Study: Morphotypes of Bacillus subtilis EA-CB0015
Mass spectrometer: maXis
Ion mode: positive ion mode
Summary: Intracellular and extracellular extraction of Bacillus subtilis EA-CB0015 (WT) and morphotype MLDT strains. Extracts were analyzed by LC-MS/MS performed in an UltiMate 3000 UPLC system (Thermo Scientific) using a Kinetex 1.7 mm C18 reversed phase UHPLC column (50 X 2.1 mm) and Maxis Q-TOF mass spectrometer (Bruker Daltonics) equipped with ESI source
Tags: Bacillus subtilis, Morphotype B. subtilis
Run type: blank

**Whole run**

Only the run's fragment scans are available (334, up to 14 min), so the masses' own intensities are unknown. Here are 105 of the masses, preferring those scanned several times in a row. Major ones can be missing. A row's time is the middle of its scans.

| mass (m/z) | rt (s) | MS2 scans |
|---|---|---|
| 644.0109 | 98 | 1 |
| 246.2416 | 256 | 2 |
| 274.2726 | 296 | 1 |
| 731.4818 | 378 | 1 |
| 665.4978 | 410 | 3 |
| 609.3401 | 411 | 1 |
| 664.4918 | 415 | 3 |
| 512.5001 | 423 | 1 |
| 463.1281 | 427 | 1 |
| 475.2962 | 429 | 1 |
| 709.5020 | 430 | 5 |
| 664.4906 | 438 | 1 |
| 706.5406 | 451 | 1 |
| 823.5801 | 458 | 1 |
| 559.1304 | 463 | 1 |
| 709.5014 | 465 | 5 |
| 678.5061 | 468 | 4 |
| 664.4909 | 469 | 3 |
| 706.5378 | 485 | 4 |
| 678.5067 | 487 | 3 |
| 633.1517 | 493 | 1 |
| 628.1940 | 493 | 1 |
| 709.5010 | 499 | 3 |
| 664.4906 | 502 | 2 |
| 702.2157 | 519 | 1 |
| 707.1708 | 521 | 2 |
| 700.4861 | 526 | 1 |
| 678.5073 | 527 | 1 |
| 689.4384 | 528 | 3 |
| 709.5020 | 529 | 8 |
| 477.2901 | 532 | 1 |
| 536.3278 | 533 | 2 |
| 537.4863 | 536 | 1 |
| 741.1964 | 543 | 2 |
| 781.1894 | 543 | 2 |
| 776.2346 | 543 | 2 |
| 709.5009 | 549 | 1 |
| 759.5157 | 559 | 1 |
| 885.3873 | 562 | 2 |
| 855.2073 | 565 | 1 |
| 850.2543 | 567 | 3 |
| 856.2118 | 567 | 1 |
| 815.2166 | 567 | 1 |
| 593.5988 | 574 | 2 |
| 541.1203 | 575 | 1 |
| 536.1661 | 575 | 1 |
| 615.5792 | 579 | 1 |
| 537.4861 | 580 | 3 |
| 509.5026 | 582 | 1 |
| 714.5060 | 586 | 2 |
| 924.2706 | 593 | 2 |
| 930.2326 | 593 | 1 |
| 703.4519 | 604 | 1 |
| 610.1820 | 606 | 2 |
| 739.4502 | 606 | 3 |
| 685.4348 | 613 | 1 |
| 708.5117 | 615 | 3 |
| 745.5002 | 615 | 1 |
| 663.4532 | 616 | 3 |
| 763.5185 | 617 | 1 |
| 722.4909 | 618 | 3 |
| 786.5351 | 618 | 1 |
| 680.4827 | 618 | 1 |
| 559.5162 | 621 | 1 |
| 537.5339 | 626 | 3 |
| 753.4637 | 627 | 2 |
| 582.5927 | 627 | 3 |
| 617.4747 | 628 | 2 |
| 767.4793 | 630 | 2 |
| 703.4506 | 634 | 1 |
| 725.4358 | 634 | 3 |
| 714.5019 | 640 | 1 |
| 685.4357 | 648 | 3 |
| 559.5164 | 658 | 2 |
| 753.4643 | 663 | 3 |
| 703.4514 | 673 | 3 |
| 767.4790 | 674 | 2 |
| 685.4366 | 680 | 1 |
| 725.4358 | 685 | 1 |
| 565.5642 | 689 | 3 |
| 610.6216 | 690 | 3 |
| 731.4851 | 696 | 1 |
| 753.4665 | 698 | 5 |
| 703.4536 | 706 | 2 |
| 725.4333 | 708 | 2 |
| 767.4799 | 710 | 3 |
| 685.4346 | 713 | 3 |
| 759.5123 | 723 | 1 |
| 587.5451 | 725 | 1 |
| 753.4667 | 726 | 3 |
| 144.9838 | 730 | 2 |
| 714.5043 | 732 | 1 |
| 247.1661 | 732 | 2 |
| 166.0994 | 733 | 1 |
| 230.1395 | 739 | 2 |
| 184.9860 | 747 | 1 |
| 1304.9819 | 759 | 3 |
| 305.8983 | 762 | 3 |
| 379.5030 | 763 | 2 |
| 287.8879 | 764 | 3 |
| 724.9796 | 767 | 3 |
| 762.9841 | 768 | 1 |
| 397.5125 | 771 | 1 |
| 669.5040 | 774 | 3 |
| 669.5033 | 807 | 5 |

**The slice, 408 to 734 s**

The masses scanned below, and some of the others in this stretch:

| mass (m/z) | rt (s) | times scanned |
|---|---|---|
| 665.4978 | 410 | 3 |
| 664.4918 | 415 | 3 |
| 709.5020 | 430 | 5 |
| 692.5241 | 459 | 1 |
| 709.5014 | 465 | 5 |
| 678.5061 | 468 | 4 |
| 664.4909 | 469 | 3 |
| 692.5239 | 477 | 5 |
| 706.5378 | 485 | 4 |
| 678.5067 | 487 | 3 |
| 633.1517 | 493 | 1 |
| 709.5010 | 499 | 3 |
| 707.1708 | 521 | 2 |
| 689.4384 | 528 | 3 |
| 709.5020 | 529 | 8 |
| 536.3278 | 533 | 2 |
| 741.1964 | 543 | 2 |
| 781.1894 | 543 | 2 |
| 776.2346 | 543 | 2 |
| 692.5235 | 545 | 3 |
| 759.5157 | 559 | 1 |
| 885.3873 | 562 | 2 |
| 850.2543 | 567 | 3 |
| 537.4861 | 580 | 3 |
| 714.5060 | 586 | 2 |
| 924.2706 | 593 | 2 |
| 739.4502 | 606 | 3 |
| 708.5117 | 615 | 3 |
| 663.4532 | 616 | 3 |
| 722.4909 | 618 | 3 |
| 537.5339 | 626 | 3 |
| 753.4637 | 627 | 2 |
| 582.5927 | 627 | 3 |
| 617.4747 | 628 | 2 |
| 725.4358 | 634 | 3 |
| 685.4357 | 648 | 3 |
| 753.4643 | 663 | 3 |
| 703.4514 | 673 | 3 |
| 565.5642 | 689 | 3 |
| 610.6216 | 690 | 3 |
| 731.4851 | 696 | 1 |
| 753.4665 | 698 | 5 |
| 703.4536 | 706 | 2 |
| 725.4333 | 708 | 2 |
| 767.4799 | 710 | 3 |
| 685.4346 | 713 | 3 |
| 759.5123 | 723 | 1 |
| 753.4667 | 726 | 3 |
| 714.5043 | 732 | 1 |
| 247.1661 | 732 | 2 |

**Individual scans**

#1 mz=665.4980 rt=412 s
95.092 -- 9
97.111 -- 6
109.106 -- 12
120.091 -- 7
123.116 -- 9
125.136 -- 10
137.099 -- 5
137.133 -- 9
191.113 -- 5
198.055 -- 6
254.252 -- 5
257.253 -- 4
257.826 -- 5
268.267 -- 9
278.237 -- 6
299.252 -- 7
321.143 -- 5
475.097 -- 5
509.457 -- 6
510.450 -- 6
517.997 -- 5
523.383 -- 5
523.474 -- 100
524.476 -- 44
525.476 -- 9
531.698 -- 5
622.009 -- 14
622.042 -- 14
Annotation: Ion formula probably C35H71NO8P+. The selected precursor is its M+1 isotope peak. Confidence 0.81.

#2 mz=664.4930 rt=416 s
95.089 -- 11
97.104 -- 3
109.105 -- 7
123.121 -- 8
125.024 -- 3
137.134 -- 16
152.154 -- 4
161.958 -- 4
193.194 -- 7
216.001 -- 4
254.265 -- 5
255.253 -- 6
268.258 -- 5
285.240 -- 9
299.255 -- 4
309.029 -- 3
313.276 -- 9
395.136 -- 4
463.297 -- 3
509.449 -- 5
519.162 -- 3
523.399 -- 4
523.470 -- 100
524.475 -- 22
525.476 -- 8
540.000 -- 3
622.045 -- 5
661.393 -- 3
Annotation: phosphatidylethanolamine; PE 30:0; C35H70NO8P; [M+H]+.
Peaks:
137.134: C10H17+
313.276: C19H37O3+
523.470: C33H63O4+

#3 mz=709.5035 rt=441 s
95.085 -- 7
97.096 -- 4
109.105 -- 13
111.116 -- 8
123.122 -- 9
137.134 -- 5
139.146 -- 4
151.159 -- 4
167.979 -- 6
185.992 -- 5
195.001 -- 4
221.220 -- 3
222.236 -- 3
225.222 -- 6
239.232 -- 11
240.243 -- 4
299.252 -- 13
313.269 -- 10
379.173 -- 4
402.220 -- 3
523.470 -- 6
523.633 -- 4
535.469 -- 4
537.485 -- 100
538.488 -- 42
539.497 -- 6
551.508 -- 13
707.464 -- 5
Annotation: C37H74O10P+; most likely C37H73O10P as [M+H]+. No structure assigned. Confidence 0.95. Likely class: Glycerophospholipids.
Peaks:
95.085: C7H11+
137.134: C10H17+
225.222: C15H29O+
551.508: C35H67O4+

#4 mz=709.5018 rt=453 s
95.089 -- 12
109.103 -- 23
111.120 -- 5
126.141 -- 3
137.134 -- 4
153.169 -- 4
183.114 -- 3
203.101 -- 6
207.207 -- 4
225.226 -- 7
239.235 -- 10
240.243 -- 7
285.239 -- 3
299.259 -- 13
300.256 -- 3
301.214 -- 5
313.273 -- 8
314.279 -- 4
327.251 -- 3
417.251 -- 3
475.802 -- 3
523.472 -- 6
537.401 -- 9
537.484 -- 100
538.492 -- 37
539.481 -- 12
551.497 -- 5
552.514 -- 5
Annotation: C37H74O10P+; most likely C37H73O10P as [M+H]+. No structure assigned. Confidence 0.94. Likely class: Glycerophospholipids.
Peaks:
299.259: C18H35O3+
301.214: C20H29O2+
313.273: C19H37O3+
523.472: C33H63O4+

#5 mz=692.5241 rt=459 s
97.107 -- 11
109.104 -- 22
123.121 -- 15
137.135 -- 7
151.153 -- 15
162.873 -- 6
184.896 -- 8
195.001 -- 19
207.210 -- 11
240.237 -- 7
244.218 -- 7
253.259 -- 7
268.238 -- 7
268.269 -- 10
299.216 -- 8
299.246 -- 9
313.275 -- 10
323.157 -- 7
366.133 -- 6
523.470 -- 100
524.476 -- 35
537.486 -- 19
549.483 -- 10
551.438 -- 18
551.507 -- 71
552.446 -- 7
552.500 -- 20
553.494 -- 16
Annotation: Fragments are those of a phosphatidylethanolamine. Mass fits PE 32:0, C37H74NO8P, as [M+H]+.
Peaks:
207.210: C15H27+
313.275: C19H37O3+
551.507: C35H67O4+
552.500: C34H66NO4+

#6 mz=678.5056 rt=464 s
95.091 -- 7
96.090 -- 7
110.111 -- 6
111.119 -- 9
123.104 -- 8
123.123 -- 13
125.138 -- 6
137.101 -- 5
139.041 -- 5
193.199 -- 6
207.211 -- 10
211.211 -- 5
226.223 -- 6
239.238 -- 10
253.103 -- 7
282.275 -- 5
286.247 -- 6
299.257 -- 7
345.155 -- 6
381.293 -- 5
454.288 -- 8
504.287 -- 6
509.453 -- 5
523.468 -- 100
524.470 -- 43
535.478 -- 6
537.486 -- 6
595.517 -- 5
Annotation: Probably PE 31:0, C36H72NO8P, as [M+H]+. Confidence 0.75.
Peaks:
207.211: C15H27+
239.238: C16H31O+
299.257: C18H35O3+
535.478: C34H63O4+
537.486: C34H65O4+

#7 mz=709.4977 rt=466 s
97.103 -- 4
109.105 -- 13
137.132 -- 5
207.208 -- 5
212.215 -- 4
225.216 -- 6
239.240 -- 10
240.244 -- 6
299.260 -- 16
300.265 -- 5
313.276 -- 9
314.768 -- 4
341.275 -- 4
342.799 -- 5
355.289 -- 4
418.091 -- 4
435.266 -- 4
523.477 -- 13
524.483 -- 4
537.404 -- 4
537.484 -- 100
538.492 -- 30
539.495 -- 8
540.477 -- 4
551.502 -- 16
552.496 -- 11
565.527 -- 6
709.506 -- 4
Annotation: C37H74O10P+; most likely C37H73O10P as [M+H]+. No structure assigned. Confidence 0.93. Likely class: Glycerophospholipids.
Peaks:
137.132: C10H17+
299.260: C18H35O3+
313.276: C19H37O3+
355.289: C21H39O4+
523.477: C33H63O4+
551.502: C35H67O4+
709.506: C37H74O10P+ precursor

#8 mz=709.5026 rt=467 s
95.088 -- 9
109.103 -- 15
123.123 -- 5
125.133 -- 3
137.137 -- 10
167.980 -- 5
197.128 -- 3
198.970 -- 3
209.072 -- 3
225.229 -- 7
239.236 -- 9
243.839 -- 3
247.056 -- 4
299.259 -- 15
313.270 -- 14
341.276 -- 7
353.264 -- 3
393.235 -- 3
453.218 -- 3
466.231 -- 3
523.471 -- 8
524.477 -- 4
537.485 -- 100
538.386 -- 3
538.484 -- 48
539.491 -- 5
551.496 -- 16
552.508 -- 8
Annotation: C37H74O10P+; most likely C37H73O10P as [M+H]+. No structure assigned. Confidence 0.94. Likely class: Glycerophospholipids.
Peaks:
109.103: C8H13+
239.236: C16H31O+
299.259: C18H35O3+
523.471: C33H63O4+

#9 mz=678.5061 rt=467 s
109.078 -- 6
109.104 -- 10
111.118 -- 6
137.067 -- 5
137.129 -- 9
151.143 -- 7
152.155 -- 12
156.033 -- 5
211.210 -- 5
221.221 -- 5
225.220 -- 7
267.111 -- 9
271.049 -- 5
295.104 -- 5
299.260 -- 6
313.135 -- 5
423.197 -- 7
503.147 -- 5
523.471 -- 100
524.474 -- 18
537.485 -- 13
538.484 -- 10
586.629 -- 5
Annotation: C36H73NO8P+; most likely C36H72NO8P as [M+H]+. No structure assigned. Confidence 0.92. Likely class: Glycerophospholipids.
Peaks:
111.118: C8H15+
225.220: C15H29O+
299.260: C18H35O3+
523.471: C33H63O4+
538.484: C33H64NO4+
Ranked candidates for C36H72NO8P [M+H]+:
CCCCCCCCCCCCCCC(=O)OCC(COP(=O)(O)OCCNC)OC(=O)CCCCCCCCCCCCCC 9%
CCCCCCCCCCCCCCC(=O)OCC(COP(=O)(O)OCCCN)OC(=O)CCCCCCCCCCCCCC 4%
not listed 87%

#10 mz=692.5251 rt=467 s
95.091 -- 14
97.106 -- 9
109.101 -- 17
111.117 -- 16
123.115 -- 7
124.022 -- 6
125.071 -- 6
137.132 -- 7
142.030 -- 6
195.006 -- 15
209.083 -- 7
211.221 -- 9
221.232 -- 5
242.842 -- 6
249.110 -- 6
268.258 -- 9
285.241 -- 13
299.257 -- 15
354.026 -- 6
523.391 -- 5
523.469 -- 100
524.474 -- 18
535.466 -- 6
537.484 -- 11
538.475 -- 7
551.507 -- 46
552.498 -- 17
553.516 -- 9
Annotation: [M+H]+ of PE 32:0, C37H74NO8P (rule-based lipid annotation).
Peaks:
109.101: C8H13+
111.117: C8H15+
137.132: C10H17+
195.006: C5H8O6P+
209.083: C11H13O4+
299.257: C18H35O3+
551.507: C35H67O4+
552.498: C34H66NO4+

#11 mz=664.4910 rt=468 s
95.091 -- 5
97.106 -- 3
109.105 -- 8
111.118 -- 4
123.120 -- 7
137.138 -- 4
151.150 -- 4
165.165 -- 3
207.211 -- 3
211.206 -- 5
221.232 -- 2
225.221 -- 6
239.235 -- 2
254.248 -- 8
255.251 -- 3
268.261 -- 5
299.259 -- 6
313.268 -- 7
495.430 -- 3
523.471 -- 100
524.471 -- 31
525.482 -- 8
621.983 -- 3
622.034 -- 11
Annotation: Level 3: PE 30:0 | C35H70NO8P | [M+H]+.
Peaks:
111.118: C8H15+
211.206: C14H27O+
225.221: C15H29O+
254.248: C16H32NO+
299.259: C18H35O3+
523.471: C33H63O4+
524.471: C32H62NO4+

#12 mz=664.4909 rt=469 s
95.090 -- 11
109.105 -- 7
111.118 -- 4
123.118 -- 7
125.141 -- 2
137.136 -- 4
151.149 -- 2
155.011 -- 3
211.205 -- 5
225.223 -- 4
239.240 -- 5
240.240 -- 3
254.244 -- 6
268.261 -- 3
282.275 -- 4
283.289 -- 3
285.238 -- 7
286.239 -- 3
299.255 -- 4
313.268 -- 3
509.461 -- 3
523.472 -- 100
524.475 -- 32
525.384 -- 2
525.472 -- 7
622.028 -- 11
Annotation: [M+H]+ of PE 30:0, C35H70NO8P (rule-based lipid annotation).
Peaks:
111.118: C8H15+
123.118: C9H15+
211.205: C14H27O+
225.223: C15H29O+
523.472: C33H63O4+

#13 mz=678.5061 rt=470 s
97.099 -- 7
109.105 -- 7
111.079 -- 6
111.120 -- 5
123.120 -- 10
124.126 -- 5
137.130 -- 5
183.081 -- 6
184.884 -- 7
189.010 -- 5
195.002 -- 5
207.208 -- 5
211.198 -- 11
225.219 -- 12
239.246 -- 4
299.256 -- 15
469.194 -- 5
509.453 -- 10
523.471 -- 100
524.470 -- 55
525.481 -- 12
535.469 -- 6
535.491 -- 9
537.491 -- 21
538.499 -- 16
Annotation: C36H73NO8P+; most likely C36H72NO8P as [M+H]+. No structure assigned. Confidence 0.92. Likely class: Glycerophospholipids.
Peaks:
111.079: C7H11O+
183.081: C13H11O+
523.471: C33H63O4+
524.470: C32H62NO4+
537.491: C34H65O4+

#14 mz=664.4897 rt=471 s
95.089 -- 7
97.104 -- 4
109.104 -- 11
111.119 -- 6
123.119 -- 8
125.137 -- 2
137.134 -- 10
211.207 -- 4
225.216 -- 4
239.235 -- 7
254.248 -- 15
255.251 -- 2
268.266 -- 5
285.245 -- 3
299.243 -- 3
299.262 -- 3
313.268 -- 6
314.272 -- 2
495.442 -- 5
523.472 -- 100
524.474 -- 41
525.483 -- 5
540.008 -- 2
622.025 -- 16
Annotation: Level 3: PE 30:0 | C35H70NO8P | [M+H]+.
Peaks:
137.134: C10H17+
211.207: C14H27O+
254.248: C16H32NO+
268.266: C17H34NO+
495.442: C31H59O4+
523.472: C33H63O4+

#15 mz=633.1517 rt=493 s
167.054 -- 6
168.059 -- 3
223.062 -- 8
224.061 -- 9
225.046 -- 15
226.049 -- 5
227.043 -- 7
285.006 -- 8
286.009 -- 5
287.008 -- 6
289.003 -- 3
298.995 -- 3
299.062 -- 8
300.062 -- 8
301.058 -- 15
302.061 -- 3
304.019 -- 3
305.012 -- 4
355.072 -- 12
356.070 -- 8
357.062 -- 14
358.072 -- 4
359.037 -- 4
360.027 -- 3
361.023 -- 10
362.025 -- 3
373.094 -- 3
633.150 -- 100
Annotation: Reads as siloxane background ion. Confidence 0.95.

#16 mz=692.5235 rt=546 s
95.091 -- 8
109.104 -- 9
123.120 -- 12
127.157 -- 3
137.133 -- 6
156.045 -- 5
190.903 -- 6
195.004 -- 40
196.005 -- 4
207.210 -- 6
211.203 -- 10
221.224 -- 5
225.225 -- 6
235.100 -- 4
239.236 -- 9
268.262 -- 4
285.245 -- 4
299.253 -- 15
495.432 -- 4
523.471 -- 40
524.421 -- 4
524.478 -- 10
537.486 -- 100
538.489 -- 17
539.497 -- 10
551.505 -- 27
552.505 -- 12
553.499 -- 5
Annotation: Ion formula probably C37H75NO8P+. Confidence 0.54.
Peaks:
137.133: C10H17+
156.045: C10H6NO+
207.210: C15H27+
239.236: C16H31O+
523.471: C33H63O4+
551.505: C35H67O4+

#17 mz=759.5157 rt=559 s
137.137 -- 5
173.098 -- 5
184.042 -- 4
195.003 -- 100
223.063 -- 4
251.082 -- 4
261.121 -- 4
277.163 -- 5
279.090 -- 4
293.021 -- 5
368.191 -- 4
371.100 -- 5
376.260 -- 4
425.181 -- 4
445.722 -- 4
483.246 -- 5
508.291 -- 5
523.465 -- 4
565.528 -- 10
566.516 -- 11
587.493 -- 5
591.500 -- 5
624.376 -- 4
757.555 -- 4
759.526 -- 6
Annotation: Ion formula probably C39H77NaO10P+.
Peaks:
173.098: C12H13O+
195.003: C3H9NaO6P+
261.121: C10H23NaO4P+
277.163: C13H25O6+

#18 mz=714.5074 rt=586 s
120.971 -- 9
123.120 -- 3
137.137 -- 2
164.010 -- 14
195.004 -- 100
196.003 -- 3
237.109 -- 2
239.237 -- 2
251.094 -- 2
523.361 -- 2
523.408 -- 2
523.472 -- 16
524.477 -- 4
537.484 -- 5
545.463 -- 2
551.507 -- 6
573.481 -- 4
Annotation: Tentatively the lipid PE 32:0 (C37H74NO8P, [M+Na]+). Another ion of the same compound would help confirm this. Confidence 0.68.
Peaks:
195.004: C3H9NaO6P+

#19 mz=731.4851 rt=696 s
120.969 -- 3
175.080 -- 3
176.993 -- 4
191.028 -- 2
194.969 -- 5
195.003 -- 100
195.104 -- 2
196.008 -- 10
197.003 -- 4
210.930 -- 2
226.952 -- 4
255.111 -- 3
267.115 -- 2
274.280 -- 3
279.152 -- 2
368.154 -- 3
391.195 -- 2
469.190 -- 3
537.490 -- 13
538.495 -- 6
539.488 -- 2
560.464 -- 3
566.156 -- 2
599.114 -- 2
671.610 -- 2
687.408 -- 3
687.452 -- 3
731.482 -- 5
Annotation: Ion formula probably C37H73NaO10P+.
Peaks:
176.993: C3H7NaO5P+
194.969: C4H4O7P+
195.003: C3H9NaO6P+
731.482: C37H73NaO10P+ precursor

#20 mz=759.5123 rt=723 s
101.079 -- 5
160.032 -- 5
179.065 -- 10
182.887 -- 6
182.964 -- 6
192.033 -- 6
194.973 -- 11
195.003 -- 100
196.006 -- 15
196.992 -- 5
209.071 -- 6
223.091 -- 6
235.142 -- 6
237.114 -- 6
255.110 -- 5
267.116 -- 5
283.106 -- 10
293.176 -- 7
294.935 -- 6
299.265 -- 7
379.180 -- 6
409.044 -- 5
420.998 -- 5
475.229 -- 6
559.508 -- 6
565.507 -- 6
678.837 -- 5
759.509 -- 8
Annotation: Ion formula probably C39H77NaO10P+.
Peaks:
195.003: C3H9NaO6P+
237.114: C13H17O4+
283.106: C12H21NaO4P+
293.176: C17H25O4+
759.509: C39H77NaO10P+ precursor

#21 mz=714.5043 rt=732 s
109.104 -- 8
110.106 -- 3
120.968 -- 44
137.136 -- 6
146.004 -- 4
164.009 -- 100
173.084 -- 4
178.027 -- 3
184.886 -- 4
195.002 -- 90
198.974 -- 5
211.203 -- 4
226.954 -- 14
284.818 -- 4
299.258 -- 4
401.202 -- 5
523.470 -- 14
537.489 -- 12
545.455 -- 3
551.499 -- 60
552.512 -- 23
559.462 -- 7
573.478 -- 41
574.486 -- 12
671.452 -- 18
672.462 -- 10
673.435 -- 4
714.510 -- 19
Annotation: C37H74NNaO8P+; most likely C37H74NO8P as [M+Na]+. No structure assigned. Confidence 0.89. Likely class: Glycerophospholipids.
Peaks:
120.968: C2H2O4P+
164.009: C2H8NNaO4P+
195.002: C3H9NaO6P+
672.462: C34H68NNaO8P+
714.510: C37H74NNaO8P+ precursor

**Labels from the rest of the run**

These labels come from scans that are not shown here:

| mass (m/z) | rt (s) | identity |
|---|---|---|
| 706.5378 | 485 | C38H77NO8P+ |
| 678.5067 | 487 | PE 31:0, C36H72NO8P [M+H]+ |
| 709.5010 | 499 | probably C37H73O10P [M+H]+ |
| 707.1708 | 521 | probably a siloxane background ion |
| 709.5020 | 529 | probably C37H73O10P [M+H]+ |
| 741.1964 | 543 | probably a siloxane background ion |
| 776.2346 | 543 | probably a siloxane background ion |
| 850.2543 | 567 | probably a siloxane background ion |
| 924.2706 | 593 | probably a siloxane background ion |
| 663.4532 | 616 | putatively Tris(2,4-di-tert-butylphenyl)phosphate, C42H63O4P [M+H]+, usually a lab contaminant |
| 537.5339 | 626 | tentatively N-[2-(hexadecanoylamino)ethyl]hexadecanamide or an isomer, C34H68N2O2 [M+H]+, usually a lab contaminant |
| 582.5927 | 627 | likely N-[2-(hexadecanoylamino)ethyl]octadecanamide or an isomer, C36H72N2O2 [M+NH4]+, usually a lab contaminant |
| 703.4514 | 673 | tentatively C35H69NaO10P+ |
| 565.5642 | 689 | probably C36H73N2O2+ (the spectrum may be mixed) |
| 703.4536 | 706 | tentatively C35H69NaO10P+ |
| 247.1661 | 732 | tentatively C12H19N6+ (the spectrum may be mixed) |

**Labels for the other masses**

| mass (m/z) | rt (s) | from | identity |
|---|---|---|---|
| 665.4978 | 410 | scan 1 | perhaps an isotope peak of C35H71NO8P+ |
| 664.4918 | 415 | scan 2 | PE 30:0, C35H70NO8P [M+H]+ |
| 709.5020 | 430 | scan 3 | probably C37H73O10P [M+H]+ |
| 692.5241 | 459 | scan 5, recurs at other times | PE 32:0, C37H74NO8P [M+H]+ (perhaps background, or a peak's tail) |
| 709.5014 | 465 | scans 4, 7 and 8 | probably C37H73O10P [M+H]+ |
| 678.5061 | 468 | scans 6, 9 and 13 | likely PE 31:0, C36H72NO8P [M+H]+ |
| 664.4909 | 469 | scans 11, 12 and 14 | PE 30:0, C35H70NO8P [M+H]+ |
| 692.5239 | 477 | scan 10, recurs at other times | PE 32:0, C37H74NO8P [M+H]+ (perhaps background, or a peak's tail) |
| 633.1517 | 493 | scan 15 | probably a siloxane background ion |
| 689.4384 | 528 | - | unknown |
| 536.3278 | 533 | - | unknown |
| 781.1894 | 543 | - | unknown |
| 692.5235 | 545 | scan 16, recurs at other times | tentatively C37H75NO8P+ (perhaps background, or a peak's tail) |
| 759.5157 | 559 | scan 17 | tentatively C39H77NaO10P+ |
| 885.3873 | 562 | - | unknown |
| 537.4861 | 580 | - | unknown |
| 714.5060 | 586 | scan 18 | tentatively PE 32:0, C37H74NO8P [M+Na]+ |
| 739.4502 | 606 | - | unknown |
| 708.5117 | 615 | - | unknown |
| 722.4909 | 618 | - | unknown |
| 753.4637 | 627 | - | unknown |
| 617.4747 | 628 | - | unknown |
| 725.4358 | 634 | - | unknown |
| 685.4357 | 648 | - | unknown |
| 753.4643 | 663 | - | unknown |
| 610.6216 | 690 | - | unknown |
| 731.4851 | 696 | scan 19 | tentatively C37H73NaO10P+ |
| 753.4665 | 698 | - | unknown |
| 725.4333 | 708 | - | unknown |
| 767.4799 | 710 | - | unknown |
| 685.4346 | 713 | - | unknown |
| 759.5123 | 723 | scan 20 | tentatively C39H77NaO10P+ |
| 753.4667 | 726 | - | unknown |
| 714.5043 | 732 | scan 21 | probably C37H74NO8P [M+Na]+ |